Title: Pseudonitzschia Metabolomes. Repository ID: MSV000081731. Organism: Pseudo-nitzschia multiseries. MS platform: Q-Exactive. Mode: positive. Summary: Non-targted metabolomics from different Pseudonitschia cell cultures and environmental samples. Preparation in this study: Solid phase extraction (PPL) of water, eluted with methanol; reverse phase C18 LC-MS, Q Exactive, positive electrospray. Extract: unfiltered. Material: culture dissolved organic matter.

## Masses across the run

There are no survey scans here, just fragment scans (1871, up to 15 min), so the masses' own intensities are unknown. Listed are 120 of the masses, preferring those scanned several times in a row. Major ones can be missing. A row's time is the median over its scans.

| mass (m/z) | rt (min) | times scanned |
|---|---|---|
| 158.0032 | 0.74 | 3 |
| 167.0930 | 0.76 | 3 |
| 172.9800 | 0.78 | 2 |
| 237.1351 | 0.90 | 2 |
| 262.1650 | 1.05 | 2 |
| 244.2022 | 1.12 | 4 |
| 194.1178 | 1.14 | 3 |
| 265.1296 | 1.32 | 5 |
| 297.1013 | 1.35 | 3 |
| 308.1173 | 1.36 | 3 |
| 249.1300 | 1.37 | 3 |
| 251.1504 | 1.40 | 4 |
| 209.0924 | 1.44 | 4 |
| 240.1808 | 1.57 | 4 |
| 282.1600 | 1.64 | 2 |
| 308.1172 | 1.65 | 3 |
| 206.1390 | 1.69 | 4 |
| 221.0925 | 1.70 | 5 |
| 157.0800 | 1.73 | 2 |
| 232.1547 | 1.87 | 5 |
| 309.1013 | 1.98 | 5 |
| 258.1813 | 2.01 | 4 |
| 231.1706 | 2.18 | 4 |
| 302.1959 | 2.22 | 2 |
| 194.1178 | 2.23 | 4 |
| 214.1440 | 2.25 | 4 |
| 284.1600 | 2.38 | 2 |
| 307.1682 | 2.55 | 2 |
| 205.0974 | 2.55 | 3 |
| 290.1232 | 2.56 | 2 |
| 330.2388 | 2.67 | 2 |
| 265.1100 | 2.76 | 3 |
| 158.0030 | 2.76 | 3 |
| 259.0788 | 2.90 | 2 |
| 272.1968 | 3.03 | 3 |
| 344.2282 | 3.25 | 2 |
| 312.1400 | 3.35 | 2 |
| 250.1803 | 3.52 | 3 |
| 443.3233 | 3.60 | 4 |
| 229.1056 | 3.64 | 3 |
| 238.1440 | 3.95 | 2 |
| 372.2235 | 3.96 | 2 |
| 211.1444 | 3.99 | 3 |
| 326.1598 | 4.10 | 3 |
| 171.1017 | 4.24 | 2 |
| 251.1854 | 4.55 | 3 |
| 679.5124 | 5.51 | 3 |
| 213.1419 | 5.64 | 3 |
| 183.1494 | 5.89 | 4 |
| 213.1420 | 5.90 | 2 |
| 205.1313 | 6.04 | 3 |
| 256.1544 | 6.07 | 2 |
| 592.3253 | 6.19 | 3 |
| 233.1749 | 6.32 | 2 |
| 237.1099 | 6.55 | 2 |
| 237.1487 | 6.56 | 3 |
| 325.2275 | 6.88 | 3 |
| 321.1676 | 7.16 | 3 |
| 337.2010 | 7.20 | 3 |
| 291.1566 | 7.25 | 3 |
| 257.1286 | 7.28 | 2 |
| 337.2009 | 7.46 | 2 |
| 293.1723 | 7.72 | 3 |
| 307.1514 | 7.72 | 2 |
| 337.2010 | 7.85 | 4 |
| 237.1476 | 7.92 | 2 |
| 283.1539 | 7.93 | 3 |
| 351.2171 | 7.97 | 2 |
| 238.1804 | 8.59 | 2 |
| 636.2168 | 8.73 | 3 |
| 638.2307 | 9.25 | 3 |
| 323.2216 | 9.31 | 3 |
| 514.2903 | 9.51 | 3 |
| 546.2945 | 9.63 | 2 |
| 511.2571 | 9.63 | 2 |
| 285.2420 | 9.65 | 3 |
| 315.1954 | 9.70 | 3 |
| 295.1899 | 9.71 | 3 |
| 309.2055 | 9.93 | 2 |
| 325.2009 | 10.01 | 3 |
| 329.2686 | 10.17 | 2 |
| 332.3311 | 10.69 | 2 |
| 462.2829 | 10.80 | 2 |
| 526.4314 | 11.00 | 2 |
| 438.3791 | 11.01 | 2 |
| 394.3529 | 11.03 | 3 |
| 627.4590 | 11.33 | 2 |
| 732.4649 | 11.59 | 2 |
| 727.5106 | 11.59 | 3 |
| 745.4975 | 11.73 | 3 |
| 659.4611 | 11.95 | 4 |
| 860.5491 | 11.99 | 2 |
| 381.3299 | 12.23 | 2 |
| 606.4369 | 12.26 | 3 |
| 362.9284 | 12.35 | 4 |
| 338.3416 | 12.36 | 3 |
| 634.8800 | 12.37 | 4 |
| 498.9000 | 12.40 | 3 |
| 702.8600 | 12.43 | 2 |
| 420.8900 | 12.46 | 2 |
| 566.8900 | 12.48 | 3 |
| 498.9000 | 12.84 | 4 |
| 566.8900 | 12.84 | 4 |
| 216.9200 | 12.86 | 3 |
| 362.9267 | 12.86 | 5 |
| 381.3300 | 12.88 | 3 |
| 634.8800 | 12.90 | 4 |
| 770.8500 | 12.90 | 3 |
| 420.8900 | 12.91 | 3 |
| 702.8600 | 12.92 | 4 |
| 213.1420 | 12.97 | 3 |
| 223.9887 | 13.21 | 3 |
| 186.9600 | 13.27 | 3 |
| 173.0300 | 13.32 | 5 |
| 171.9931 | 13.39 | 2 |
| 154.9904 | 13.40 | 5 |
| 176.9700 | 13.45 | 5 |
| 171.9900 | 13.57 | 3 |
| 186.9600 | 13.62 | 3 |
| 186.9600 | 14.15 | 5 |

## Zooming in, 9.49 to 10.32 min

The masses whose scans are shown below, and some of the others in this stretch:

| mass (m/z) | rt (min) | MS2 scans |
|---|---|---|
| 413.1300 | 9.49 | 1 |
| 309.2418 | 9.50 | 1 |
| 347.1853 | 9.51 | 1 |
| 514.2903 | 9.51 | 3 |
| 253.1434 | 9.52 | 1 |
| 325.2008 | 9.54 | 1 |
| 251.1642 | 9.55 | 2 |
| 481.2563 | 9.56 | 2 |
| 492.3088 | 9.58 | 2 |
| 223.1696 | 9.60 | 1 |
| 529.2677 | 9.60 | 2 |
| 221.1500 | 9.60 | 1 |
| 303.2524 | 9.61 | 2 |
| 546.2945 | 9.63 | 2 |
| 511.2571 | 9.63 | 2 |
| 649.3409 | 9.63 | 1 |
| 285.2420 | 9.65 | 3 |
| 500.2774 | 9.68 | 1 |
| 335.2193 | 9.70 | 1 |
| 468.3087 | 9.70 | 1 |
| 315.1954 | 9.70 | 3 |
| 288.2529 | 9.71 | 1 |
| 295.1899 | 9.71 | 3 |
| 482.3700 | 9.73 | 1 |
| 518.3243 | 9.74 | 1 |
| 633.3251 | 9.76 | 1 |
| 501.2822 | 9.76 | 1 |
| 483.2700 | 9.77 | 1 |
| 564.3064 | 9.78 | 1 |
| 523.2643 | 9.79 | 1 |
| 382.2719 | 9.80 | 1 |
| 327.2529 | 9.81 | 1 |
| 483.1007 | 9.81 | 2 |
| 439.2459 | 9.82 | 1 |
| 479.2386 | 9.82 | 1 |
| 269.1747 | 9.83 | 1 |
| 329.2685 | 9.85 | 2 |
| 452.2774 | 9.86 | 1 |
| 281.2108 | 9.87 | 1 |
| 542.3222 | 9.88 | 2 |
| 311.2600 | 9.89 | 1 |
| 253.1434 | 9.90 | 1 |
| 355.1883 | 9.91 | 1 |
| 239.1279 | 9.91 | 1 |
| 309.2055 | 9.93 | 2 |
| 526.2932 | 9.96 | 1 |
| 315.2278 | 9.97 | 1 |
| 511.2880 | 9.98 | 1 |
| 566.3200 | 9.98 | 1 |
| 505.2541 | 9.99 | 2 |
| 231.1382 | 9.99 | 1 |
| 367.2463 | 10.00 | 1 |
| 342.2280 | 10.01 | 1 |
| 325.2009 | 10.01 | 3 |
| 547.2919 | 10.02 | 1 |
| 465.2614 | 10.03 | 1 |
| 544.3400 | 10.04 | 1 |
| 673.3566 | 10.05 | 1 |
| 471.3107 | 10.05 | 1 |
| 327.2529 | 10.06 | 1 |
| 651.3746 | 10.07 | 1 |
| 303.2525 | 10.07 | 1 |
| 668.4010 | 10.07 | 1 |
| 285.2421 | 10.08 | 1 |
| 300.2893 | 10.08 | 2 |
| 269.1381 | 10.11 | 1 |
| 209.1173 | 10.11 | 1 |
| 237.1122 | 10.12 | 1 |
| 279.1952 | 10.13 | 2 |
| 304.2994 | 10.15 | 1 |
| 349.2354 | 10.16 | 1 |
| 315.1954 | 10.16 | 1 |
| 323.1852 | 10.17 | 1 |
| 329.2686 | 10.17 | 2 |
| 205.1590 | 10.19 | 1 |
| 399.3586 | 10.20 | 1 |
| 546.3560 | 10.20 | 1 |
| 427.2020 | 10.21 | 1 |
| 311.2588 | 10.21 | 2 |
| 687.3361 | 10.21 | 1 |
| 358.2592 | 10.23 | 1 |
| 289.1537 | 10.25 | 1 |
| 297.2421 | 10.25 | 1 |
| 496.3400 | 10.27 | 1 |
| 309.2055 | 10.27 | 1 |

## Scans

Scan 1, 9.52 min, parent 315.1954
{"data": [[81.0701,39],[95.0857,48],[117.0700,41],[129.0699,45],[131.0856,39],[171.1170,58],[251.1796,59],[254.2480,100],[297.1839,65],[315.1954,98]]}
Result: The ion is C20H27O3+. Confidence 1.00.
Peak formulas, by exact mass:
315.1954 C20H27O3+ (precursor)
251.1796 C19H23+ (loss of CH2O2 + H2O)
171.1170 C13H15+
131.0856 C10H11+
129.0699 C10H9+
117.0700 C9H9+
95.0857 C7H11+
81.0701 C6H9+

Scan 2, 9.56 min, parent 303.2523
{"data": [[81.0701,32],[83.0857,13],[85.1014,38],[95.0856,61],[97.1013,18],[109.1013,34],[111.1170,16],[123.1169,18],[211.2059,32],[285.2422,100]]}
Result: [M+H]+ of C17H34O4. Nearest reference: MG 14:0; the fit is partial. The spectrum gives chain length, not branching or attachment site. Class: monoacylglycerol.
Peak formulas, by exact mass:
285.2422 C17H33O3+ (loss of H2O)
211.2059 C14H27O+ (loss of C3H8O3)
123.1169 C9H15+
111.1170 C8H15+
109.1013 C8H13+
97.1013 C7H13+
95.0856 C7H11+
85.1014 C6H13+
83.0857 C6H11+
81.0701 C6H9+

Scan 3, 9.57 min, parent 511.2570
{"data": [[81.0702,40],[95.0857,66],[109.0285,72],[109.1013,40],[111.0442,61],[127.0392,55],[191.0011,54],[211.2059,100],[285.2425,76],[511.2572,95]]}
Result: Likely the lipid SQMG 14:0 (C23H44O11S, [M+H-H2O]+). Confidence 0.75.
Peak formulas, by exact mass:
511.2572 C23H43O10S+ (precursor)
285.2425 C17H33O3+
211.2059 C14H27O+
191.0011 C6H7O5S+
127.0392 C6H7O3+
111.0442 C6H7O2+
109.1013 C8H13+
109.0285 C6H5O2+
95.0857 C7H11+
81.0702 C6H9+

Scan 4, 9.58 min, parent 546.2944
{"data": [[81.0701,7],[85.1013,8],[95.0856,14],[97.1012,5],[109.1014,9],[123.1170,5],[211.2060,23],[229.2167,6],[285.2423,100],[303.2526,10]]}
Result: A weak lead: SQMG 14:0, C23H44O11S, [M+NH4]+. Confidence 0.67.
Peak formulas, by exact mass:
303.2526 C17H35O4+
285.2423 C17H33O3+
229.2167 C14H29O2+
211.2060 C14H27O+
123.1170 C9H15+
109.1014 C8H13+
97.1012 C7H13+
95.0856 C7H11+
85.1013 C6H13+
81.0701 C6H9+

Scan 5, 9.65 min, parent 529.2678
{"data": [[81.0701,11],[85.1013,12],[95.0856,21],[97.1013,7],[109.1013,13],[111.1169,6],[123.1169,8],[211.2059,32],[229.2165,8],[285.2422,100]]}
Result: Elutes with scan 4, and the two masses fit one molecule, C23H44O11S, as [M+NH4]+ there and [M+H]+ here. Likely the lipid SQMG 14:0 (C23H44O11S, [M+H]+). Confidence 0.83.
Peak formulas, by exact mass:
285.2422 C17H33O3+
229.2165 C14H29O2+
211.2059 C14H27O+
123.1169 C9H15+
111.1169 C8H15+
109.1013 C8H13+
97.1013 C7H13+
95.0856 C7H11+
85.1013 C6H13+
81.0701 C6H9+

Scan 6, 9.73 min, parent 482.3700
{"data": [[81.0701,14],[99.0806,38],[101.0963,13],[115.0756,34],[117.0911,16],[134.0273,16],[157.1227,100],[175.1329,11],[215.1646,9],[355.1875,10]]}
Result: Ion C24H52NO8+, likely [M+NH4]+ of C24H48O8; structure open. Confidence 0.97.
Peak formulas, by exact mass:
215.1646 C12H23O3+
175.1329 C9H19O3+
157.1227 C9H17O2+
117.0911 C6H13O2+
115.0756 C6H11O2+
101.0963 C6H13O+
99.0806 C6H11O+
81.0701 C6H9+
Candidates for C24H48O8 [M+NH4]+, with the chance of each:
C=CCOCC(C)OCC(C)OCC(C)OCC(C)OCC(C)OCC(C)OCC(C)O (in silico) (0.16)
1,5,9,13,17,21,25,29-octaoxacyclodotriacontane, C1COCCCOCCCOCCCOCCCOCCCOCCCOCCCOC1 (0.05)
CCC(C)(C)C(=O)OCCCOCCCOCCCOCCCOCCCOCCCO (0.05)
not listed (0.74)

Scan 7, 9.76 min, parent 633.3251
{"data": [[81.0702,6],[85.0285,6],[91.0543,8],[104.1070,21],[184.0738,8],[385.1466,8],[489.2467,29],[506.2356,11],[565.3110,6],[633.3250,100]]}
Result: Low-mass fragments fit 104.1070 C5H14NO+, 91.0543 C7H7+, 85.0285 C4H5O2+, 81.0702 C6H9+. No confident formula. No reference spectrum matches.

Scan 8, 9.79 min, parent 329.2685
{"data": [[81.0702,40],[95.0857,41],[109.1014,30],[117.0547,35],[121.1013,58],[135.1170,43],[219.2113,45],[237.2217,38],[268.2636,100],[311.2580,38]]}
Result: The ion is C19H37O4+. Confidence 1.00. Likely class: Glycerolipids.
Peak formulas, by exact mass:
311.2580 C19H35O3+ (loss of H2O)
237.2217 C16H29O+ (loss of C3H8O3)
219.2113 C16H27+
135.1170 C10H15+
121.1013 C9H13+
117.0547 C5H9O3+
109.1014 C8H13+
95.0857 C7H11+
81.0702 C6H9+

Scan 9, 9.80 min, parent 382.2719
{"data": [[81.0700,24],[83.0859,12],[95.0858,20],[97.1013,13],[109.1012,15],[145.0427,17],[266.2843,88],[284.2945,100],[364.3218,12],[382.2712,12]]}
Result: Likely the lipid SPBP 18:0;O2 (C18H40NO5P, [M+H]+). Confidence 0.76.
Peak formulas, by exact mass:
382.2712 C18H41NO5P+ (precursor)
284.2945 C18H38NO+ (loss of H3PO4)
109.1012 C8H13+
97.1013 C7H13+
95.0858 C7H11+
83.0859 C6H11+
81.0700 C6H9+

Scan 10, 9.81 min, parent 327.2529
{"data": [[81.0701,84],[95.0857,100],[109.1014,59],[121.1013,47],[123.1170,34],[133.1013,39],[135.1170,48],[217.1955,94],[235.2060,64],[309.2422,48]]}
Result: A weak lead: MG 16:2, C19H34O4, [M+H]+. Confidence 0.68.
Peak formulas, by exact mass:
309.2422 C19H33O3+ (loss of H2O)
235.2060 C16H27O+ (loss of C3H8O3)
217.1955 C16H25+
135.1170 C10H15+
133.1013 C10H13+
123.1170 C9H15+
121.1013 C9H13+
109.1014 C8H13+
95.0857 C7H11+
81.0701 C6H9+

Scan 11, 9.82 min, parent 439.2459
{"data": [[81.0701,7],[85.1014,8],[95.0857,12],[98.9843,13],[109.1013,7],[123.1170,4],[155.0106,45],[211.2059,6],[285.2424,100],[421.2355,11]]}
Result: The ion is C20H40O8P+. Confidence 0.97. Likely class: Glycerophospholipids.
Peak formulas, by exact mass:
421.2355 C20H38O7P+ (loss of H2O)
285.2424 C17H33O3+
211.2059 C14H27O+
155.0106 C3H8O5P+
109.1013 C8H13+
98.9843 H4O4P+
95.0857 C7H11+
85.1014 C6H13+
81.0701 C6H9+

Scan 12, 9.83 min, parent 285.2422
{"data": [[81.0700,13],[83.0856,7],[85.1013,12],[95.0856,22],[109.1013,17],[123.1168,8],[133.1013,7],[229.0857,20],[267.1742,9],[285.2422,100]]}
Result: This mass peaks at the same time as that of scan 2, and together they fit one molecule, C17H34O4, as [M+H]+ there and [M+H-H2O]+ here. So this ion is probably C17H33O3+.
Peak formulas, by exact mass:
285.2422 C17H33O3+ (precursor)
133.1013 C10H13+
123.1168 C9H15+
109.1013 C8H13+
95.0856 C7H11+
85.1013 C6H13+
83.0856 C6H11+
81.0700 C6H9+

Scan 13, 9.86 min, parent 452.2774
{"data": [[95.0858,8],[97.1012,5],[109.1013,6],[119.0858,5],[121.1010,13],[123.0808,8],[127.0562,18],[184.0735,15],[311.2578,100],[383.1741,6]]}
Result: The ion is C21H43NO7P+. Confidence 0.99. Likely class: Glycerophospholipids.
Peak formulas, by exact mass:
311.2578 C19H35O3+
184.0735 C5H15NO4P+
123.0808 C8H11O+
121.1010 C9H13+
119.0858 C9H11+
109.1013 C8H13+
97.1012 C7H13+
95.0858 C7H11+

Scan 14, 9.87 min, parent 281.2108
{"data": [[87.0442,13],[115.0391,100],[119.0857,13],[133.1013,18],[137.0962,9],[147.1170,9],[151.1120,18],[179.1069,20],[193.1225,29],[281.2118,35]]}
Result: The ion is C17H29O3+. Confidence 0.96.
Peak formulas, by exact mass:
281.2118 C17H29O3+ (precursor)
193.1225 C12H17O2+ (loss of C5H12O)
179.1069 C11H15O2+
151.1120 C10H15O+
147.1170 C11H15+
137.0962 C9H13O+
133.1013 C10H13+
119.0857 C9H11+
115.0391 C5H7O3+
87.0442 C4H7O2+

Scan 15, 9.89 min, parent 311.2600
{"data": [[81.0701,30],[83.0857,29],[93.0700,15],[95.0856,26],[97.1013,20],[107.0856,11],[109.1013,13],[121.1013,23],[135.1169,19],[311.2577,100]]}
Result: A weak lead: MG 16:1, C19H36O4, [M+H-H2O]+. Confidence 0.77.
Peak formulas, by exact mass:
311.2577 C19H35O3+ (precursor)
135.1169 C10H15+
121.1013 C9H13+
109.1013 C8H13+
107.0856 C8H11+
97.1013 C7H13+
95.0856 C7H11+
93.0700 C7H9+
83.0857 C6H11+
81.0701 C6H9+

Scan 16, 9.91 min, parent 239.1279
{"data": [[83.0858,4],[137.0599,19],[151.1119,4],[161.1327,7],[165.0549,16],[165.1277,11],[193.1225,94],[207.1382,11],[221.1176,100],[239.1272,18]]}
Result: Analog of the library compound (CC(C(=O)O)=C1CCC2(C)CCC(O)C(C)C2C1=O); mass difference -28.0313, -C2H4. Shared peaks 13, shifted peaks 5. That gives C13H18O4 ([M+H]+). The formula is firmer than the structure.
Peak formulas, by exact mass:
239.1272 C13H19O4+ (precursor)
221.1176 C13H17O3+ (loss of H2O)
193.1225 C12H17O2+ (loss of CH2O2)
165.1277 C11H17O+ (loss of C2H2O3)
161.1327 C12H17+ (loss of CH2O4)
83.0858 C6H11+

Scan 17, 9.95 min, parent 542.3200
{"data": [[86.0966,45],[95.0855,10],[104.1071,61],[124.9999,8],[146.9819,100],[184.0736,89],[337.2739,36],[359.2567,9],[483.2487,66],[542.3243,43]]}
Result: Ion C26H50NNaO7P+, likely [M+Na]+ of C26H50NO7P; structure open. Confidence 0.97. Likely class: Glycerophospholipids.
Peak formulas, by exact mass:
542.3243 C26H50NNaO7P+ (precursor)
483.2487 C23H41NaO7P+ (loss of C3H9N)
359.2567 C21H36NaO3+
337.2739 C21H37O3+
146.9819 C2H5NaO4P+
104.1071 C5H14NO+
95.0855 C7H11+
86.0966 C5H12N+

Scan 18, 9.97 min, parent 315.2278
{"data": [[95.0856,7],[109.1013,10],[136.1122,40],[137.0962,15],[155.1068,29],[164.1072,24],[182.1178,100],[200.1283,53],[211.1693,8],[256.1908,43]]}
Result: The ion is C16H31N2O4+. Confidence 1.00.
Peak formulas, by exact mass:
256.1908 C14H26NO3+ (loss of C2H5NO)
211.1693 C13H23O2+
200.1283 C10H18NO3+
182.1178 C10H16NO2+
164.1072 C10H14NO+
155.1068 C9H15O2+
137.0962 C9H13O+
136.1122 C9H14N+
109.1013 C8H13+
95.0856 C7H11+

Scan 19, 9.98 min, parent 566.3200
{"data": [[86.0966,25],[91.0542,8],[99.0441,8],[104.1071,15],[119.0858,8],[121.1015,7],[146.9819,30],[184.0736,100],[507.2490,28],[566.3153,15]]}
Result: The ion is C28H50NNaO7P+. Confidence 0.95. Likely class: Glycerophospholipids.
Peak formulas, by exact mass:
507.2490 C25H41NaO7P+ (loss of C3H9N)
146.9819 C2H5NaO4P+
121.1015 C9H13+
119.0858 C9H11+
104.1071 C5H14NO+
99.0441 C5H7O2+
91.0542 C7H7+
86.0966 C5H12N+

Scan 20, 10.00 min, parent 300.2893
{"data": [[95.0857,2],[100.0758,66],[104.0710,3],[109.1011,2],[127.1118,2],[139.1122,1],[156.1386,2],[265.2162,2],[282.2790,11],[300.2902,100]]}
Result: Likely the lipid SPB 18:1;O2 (C18H37NO2, [M+H]+). Confidence 0.86.
Peak formulas, by exact mass:
300.2902 C18H38NO2+ (precursor)
282.2790 C18H36NO+ (loss of H2O)
104.0710 C4H10NO2+
100.0758 C5H10NO+

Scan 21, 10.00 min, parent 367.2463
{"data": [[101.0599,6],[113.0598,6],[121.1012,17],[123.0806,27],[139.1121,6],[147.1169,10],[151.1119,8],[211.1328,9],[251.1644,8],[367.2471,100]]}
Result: The ion is C21H35O5+. Confidence 1.00.
Peak formulas, by exact mass:
367.2471 C21H35O5+ (precursor)
251.1644 C15H23O3+
211.1328 C12H19O3+
151.1119 C10H15O+
147.1169 C11H15+
139.1121 C9H15O+
123.0806 C8H11O+
121.1012 C9H13+
113.0598 C6H9O2+
101.0599 C5H9O2+

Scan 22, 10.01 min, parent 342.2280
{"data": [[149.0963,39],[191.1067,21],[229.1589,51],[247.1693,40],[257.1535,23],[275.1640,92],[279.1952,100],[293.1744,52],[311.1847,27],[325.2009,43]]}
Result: The ion is C18H32NO5+. Confidence 1.00.
Peak formulas, by exact mass:
325.2009 C18H29O5+ (loss of NH3)
311.1847 C17H27O5+ (loss of CH5N)
293.1744 C17H25O4+
279.1952 C17H27O3+ (loss of CH5NO2)
275.1640 C17H23O3+
257.1535 C17H21O2+
247.1693 C16H23O2+
229.1589 C16H21O+
149.0963 C10H13O+

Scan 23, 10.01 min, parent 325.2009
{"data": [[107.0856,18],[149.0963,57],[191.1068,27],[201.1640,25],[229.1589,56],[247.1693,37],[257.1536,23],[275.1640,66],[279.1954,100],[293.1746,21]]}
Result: The ion is C18H29O5+. Confidence 1.00.
Peak formulas, by exact mass:
293.1746 C17H25O4+ (loss of CH4O)
279.1954 C17H27O3+ (loss of CH2O2)
275.1640 C17H23O3+
257.1536 C17H21O2+
247.1693 C16H23O2+ (loss of C2H6O3)
229.1589 C16H21O+
201.1640 C15H21+
191.1068 C12H15O2+
149.0963 C10H13O+
107.0856 C8H11+

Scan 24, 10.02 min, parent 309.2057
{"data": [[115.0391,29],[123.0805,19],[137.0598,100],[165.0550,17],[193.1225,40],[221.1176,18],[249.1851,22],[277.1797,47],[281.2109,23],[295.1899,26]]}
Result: The ion is C18H29O4+. Confidence 1.00.
Peak formulas, by exact mass:
295.1899 C17H27O4+ (loss of CH2)
281.2109 C17H29O3+ (loss of CO)
277.1797 C17H25O3+ (loss of CH4O)
249.1851 C16H25O2+ (loss of C2H4O2)
221.1176 C13H17O3+ (loss of C5H12O)
193.1225 C12H17O2+
165.0550 C9H9O3+
137.0598 C8H9O2+
123.0805 C8H11O+
115.0391 C5H7O3+

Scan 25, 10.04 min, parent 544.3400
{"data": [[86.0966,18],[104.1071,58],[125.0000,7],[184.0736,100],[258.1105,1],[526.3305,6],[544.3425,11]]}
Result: [M+H]+ of LPC 20:4, C28H50NO7P (rule-based lipid annotation).
Peak formulas, by exact mass:
544.3425 C28H51NO7P+ (precursor)
526.3305 C28H49NO6P+ (loss of H2O)
184.0736 C5H15NO4P+
125.0000 C2H6O4P+
104.1071 C5H14NO+
86.0966 C5H12N+

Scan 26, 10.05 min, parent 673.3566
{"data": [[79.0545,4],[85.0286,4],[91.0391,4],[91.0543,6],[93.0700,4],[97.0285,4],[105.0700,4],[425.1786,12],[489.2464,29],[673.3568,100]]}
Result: Best ion formula, uncertain: C35H54NaO11+. Confidence 0.60.
Peak formulas, by exact mass:
673.3568 C35H54NaO11+ (precursor)
489.2464 C25H38NaO8+
425.1786 C19H30NaO9+
105.0700 C8H9+
97.0285 C5H5O2+
93.0700 C7H9+
91.0543 C7H7+
91.0391 C3H7O3+
85.0286 C4H5O2+
79.0545 C6H7+

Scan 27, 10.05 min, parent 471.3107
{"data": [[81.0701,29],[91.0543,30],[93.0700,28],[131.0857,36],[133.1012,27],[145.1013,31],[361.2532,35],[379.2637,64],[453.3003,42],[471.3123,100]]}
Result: The ion is C29H43O5+. Confidence 0.97.
Peak formulas, by exact mass:
471.3123 C29H43O5+ (precursor)
453.3003 C29H41O4+ (loss of H2O)
379.2637 C26H35O2+ (loss of C3H8O3)
361.2532 C26H33O+
145.1013 C11H13+
133.1012 C10H13+
131.0857 C10H11+
93.0700 C7H9+
91.0543 C7H7+
81.0701 C6H9+

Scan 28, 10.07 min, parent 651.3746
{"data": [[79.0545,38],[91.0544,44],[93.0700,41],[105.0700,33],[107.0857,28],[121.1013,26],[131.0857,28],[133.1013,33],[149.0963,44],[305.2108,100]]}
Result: Best ion formula, uncertain: C35H55O11+. Confidence 0.78.
Peak formulas, by exact mass:
305.2108 C19H29O3+
149.0963 C10H13O+
133.1013 C10H13+
131.0857 C10H11+
121.1013 C9H13+
107.0857 C8H11+
105.0700 C8H9+
93.0700 C7H9+
91.0544 C7H7+
79.0545 C6H7+

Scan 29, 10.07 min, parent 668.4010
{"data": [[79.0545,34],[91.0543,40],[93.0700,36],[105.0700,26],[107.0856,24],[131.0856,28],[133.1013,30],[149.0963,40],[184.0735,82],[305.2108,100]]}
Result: Candidate ion formulas, none certain: C35H58NO11+ 0.74. Assuming C35H58NO11+: fragments: 305.2108 C19H29O3+, 149.0963 C10H13O+, 133.1013 C10H13+, 131.0856 C10H11+, 107.0856 C8H11+, 105.0700 C8H9+, 93.0700 C7H9+, 91.0543 C7H7+, 79.0545 C6H7+. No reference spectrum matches.

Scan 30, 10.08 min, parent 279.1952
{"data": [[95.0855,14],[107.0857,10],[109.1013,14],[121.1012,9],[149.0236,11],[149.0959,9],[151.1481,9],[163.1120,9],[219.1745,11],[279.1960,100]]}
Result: The ion is C17H27O3+. Confidence 0.98.
Peak formulas, by exact mass:
279.1960 C17H27O3+ (precursor)
219.1745 C15H23O+ (loss of C2H4O2)
163.1120 C11H15O+
151.1481 C11H19+
149.0959 C10H13O+
121.1012 C9H13+
109.1013 C8H13+
107.0857 C8H11+
95.0855 C7H11+

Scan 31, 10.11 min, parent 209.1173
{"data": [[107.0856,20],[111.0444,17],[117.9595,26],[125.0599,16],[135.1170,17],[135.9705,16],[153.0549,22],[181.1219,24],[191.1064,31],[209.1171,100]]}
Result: The ion is C12H17O3+. Confidence 1.00.
Peak formulas, by exact mass:
209.1171 C12H17O3+ (precursor)
191.1064 C12H15O2+ (loss of H2O)
181.1219 C11H17O2+ (loss of CO)
153.0549 C8H9O3+ (loss of C4H8)
135.1170 C10H15+ (loss of C2H2O3)
125.0599 C7H9O2+ (loss of C5H8O)
111.0444 C6H7O2+ (loss of C6H10O)
107.0856 C8H11+

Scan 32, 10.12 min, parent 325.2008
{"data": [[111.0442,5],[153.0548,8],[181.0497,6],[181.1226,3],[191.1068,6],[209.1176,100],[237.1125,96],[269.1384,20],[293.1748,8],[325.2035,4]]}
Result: Ion C18H29O5+, likely [M+H]+ of C18H28O5; structure open. Confidence 0.84.
Peak formulas, by exact mass:
325.2035 C18H29O5+ (precursor)
293.1748 C17H25O4+ (loss of CH4O)
269.1384 C14H21O5+ (loss of C4H8)
237.1125 C13H17O4+ (loss of C5H12O)
209.1176 C12H17O3+
191.1068 C12H15O2+
181.0497 C9H9O4+
153.0548 C8H9O3+
111.0442 C6H7O2+

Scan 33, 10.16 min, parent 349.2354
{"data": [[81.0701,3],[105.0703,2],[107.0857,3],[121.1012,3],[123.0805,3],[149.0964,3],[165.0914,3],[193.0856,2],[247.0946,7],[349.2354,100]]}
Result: Low-mass fragments fit 149.0964 C10H13O+, 123.0805 C8H11O+, 121.1012 C9H13+, 107.0857 C8H11+, 105.0703 C8H9+, 81.0701 C6H9+. No confident formula. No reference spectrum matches.

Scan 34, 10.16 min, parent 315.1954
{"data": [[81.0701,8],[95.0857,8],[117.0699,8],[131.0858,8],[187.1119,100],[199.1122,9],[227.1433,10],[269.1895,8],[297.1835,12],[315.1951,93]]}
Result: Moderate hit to 1,4a-dimethyl-9-oxo-7-propan-2-yl-3,4,10,10a-tetrahydro-2H-phenanthrene-1-carboxylic acid, CC(C)c1ccc2c(c1)C(=O)CC1C(C)(C(=O)O)CCCC21C; C20H26O3 as [M+H]+. The formula is firmer than the structure. Class: Lipids and lipid-like molecules > Prenol lipids.
Peak formulas, by exact mass:
315.1951 C20H27O3+ (precursor)
269.1895 C19H25O+ (loss of CH2O2)
227.1433 C16H19O+ (loss of C4H8O2)
199.1122 C14H15O+
187.1119 C13H15O+
131.0858 C10H11+
117.0699 C9H9+
81.0701 C6H9+

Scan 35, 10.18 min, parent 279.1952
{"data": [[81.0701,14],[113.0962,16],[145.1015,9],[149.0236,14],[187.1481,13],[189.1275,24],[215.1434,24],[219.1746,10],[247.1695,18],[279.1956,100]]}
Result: The ion is C17H27O3+. Confidence 0.99.
Peak formulas, by exact mass:
279.1956 C17H27O3+ (precursor)
247.1695 C16H23O2+ (loss of CH4O)
219.1746 C15H23O+ (loss of C2H4O2)
215.1434 C15H19O+
189.1275 C13H17O+ (loss of C4H10O2)
187.1481 C14H19+ (loss of C3H8O3)
145.1015 C11H13+
113.0962 C7H13O+
81.0701 C6H9+

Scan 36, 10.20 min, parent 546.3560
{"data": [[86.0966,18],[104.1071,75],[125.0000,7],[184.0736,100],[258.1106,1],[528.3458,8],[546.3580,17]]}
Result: [M+H]+ of LPC 20:3, C28H52NO7P (rule-based lipid annotation).
Peak formulas, by exact mass:
546.3580 C28H53NO7P+ (precursor)
528.3458 C28H51NO6P+ (loss of H2O)
184.0736 C5H15NO4P+
125.0000 C2H6O4P+
104.1071 C5H14NO+
86.0966 C5H12N+

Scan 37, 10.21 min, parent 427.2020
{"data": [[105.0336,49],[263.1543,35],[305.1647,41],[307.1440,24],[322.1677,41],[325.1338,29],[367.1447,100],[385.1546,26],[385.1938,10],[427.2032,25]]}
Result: Ion C27H27N2O3+, likely [M+H]+ of C27H26N2O3; structure open. Confidence 0.93.
Peak formulas, by exact mass:
427.2032 C27H27N2O3+ (precursor)
385.1546 C24H21N2O3+ (loss of C3H6)
367.1447 C24H19N2O2+ (loss of C3H8O)
325.1338 C22H17N2O+
322.1677 C20H22N2O2+•
307.1440 C19H19N2O2+
305.1647 C20H21N2O+
263.1543 C18H19N2+
105.0336 C7H5O+

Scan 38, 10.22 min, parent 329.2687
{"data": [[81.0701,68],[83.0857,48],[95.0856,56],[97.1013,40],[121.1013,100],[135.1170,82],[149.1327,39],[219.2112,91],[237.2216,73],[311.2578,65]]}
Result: The ion is C19H37O4+. Confidence 1.00. Likely class: Glycerolipids.
Peak formulas, by exact mass:
311.2578 C19H35O3+ (loss of H2O)
237.2216 C16H29O+ (loss of C3H8O3)
219.2112 C16H27+
149.1327 C11H17+
135.1170 C10H15+
121.1013 C9H13+
97.1013 C7H13+
95.0856 C7H11+
83.0857 C6H11+
81.0701 C6H9+

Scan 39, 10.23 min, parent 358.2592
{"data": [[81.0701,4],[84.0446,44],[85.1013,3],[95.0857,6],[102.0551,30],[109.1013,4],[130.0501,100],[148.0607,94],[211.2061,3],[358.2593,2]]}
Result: C19H35NO5, [M+H]+, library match (level 2). SMILES CCCCCCCCCCCCCC(=O)NC(CCC(=O)O)C(=O)O Chain, branch and double-bond positions are not determined.
Peak formulas, by exact mass:
358.2593 C19H36NO5+ (precursor)
211.2061 C14H27O+
148.0607 C5H10NO4+
130.0501 C5H8NO3+
109.1013 C8H13+
102.0551 C4H8NO2+
95.0857 C7H11+
85.1013 C6H13+
84.0446 C4H6NO+
81.0701 C6H9+

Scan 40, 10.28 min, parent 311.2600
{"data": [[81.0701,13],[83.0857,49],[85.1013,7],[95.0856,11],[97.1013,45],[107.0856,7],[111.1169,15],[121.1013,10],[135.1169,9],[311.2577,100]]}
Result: A weak lead: MG 16:1, C19H36O4, [M+H-H2O]+. Confidence 0.77.
Peak formulas, by exact mass:
311.2577 C19H35O3+ (precursor)
135.1169 C10H15+
121.1013 C9H13+
111.1169 C8H15+
107.0856 C8H11+
97.1013 C7H13+
95.0856 C7H11+
85.1013 C6H13+
83.0857 C6H11+
81.0701 C6H9+

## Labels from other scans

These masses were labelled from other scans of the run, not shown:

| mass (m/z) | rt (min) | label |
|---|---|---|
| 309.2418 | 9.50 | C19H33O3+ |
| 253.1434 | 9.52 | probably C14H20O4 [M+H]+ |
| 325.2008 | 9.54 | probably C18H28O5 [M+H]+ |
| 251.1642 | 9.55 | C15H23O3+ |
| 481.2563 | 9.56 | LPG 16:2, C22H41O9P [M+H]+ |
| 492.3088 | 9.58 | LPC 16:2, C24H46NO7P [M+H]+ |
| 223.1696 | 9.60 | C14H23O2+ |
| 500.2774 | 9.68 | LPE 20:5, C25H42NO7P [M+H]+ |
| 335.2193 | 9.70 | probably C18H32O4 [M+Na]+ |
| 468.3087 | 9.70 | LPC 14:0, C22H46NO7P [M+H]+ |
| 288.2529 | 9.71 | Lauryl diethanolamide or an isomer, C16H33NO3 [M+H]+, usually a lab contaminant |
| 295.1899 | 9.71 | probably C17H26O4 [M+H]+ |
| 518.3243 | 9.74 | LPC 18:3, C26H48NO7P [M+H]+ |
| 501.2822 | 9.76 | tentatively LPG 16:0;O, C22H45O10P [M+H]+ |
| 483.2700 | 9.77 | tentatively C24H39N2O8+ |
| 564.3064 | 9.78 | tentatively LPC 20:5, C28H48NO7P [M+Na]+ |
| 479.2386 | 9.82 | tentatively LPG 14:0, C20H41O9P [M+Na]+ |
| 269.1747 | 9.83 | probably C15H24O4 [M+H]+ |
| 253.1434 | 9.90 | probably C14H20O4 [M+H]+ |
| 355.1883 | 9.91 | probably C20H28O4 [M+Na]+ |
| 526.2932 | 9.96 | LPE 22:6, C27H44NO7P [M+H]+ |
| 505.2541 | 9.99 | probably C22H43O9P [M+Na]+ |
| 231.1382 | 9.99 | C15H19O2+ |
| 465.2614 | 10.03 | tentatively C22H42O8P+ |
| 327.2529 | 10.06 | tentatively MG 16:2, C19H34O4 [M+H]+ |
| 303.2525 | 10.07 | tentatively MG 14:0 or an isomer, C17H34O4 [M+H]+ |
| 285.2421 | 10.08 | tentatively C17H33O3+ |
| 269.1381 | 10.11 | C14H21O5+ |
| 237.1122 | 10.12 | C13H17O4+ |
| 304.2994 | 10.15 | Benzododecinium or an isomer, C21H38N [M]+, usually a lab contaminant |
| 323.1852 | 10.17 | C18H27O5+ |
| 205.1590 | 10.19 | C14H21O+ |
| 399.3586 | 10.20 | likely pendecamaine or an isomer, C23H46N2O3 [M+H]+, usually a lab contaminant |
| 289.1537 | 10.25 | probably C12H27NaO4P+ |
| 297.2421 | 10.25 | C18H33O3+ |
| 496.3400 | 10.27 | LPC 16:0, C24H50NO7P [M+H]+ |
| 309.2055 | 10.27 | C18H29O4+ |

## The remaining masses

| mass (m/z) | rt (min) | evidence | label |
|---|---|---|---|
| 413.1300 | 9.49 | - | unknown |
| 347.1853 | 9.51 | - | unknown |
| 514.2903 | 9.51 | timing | probably [M+Na]+ of the molecule that gives 492.3088 (LPC 16:2) |
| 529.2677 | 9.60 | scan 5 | likely SQMG 14:0, C23H44O11S [M+H]+ |
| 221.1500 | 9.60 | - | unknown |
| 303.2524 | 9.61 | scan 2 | tentatively MG 14:0 or an isomer, C17H34O4 [M+H]+ |
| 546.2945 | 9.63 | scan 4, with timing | probably [M+NH4]+ of the molecule that gives 529.2677 (likely SQMG 14:0) |
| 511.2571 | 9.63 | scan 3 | likely SQMG 14:0, C23H44O11S [M+H-H2O]+ |
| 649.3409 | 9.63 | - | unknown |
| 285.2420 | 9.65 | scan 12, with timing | probably [M+H-H2O]+ of the molecule that gives 303.2524 (tentatively MG 14:0 or an isomer) |
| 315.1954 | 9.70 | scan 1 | C20H27O3+ |
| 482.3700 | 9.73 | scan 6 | probably C24H48O8 [M+NH4]+ |
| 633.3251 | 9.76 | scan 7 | unknown |
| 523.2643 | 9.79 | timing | probably [M+Na]+ of the molecule that gives 501.2822 (tentatively LPG 16:0;O) |
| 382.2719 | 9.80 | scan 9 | likely SPBP 18:0;O2, C18H40NO5P [M+H]+ |
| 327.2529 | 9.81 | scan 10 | tentatively MG 16:2, C19H34O4 [M+H]+ |
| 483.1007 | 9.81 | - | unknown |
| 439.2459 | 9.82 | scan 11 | C20H40O8P+ |
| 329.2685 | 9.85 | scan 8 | C19H37O4+ |
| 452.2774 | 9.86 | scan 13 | C21H43NO7P+ |
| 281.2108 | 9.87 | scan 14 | C17H29O3+ |
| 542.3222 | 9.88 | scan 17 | probably C26H50NO7P [M+Na]+ |
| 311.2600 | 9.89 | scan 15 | tentatively MG 16:1, C19H36O4 [M+H-H2O]+ |
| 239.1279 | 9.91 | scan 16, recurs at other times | probably C13H18O4 [M+H]+ (perhaps background, or a peak's tail) |
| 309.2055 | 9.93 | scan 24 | C18H29O4+ |
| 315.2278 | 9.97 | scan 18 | C16H31N2O4+ |
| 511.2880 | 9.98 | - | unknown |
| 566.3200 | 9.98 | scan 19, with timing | probably [M+Na]+ of the molecule that gives 544.3400 (LPC 20:4) |
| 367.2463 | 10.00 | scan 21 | C21H35O5+ |
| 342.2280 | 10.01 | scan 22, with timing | probably [M+NH4]+ of the molecule that gives 325.2009 (C18H28O5) |
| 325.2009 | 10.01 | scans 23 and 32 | probably C18H28O5 [M+H]+ |
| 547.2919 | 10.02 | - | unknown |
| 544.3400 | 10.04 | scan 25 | LPC 20:4, C28H50NO7P [M+H]+ |
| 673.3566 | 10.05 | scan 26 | tentatively C35H54NaO11+ |
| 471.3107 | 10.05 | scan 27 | C29H43O5+ |
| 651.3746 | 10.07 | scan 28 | tentatively C35H55O11+ |
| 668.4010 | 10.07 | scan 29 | unknown |
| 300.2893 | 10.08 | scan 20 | likely SPB 18:1;O2, C18H37NO2 [M+H]+ |
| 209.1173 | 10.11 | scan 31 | C12H17O3+ |
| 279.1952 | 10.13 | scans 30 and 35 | C17H27O3+ |
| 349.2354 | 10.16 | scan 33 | unknown |
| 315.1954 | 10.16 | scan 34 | tentatively 1,4a-dimethyl-9-oxo-7-propan-2-yl-3,4,10,10a-tetrahydro-2H-phenanthrene-1-carboxylic acid or an isomer, C20H26O3 [M+H]+ |
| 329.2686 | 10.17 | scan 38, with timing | probably [M+H]+ of the molecule that gives 311.2588 (tentatively MG 16:1) |
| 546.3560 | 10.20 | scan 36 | LPC 20:3, C28H52NO7P [M+H]+ |
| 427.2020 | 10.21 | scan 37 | probably C27H26N2O3 [M+H]+ |
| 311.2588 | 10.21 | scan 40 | tentatively MG 16:1, C19H36O4 [M+H-H2O]+ |
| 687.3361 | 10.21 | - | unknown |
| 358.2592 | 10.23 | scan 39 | putatively CCCCCCCCCCCCCC(=O)NC(CCC(=O)O)C(=O)O or an isomer, C19H35NO5 [M+H]+ |

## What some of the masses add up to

- At 9.58 min, 2 masses probably come from one molecule, LPC 16:2 (C24H46NO7P): 492.3088 [M+H]+ and 514.2903 [M+Na]+.
- At 9.60 min, 2 masses probably come from one molecule, likely SQMG 14:0 (C23H44O11S): 529.2677 [M+H]+ and 546.2945 [M+NH4]+.
- At 9.61 min, 2 masses probably come from one molecule, tentatively MG 14:0 or an isomer (C17H34O4): 303.2524 [M+H]+ and 285.2420 [M+H-H2O]+.
- At 9.76 min, 2 masses probably come from one molecule, tentatively LPG 16:0;O (C22H45O10P): 501.2822 [M+H]+ and 523.2643 [M+Na]+.
- At 10.01 min, 2 masses probably come from one molecule, C18H28O5: 325.2009 [M+H]+ and 342.2280 [M+NH4]+.
- At 10.04 min, 2 masses probably come from one molecule, LPC 20:4 (C28H50NO7P): 544.3400 [M+H]+ and 566.3200 [M+Na]+.
- At 10.21 min, 2 masses probably come from one molecule, tentatively MG 16:1 (C19H36O4): 311.2588 [M+H-H2O]+ and 329.2686 [M+H]+.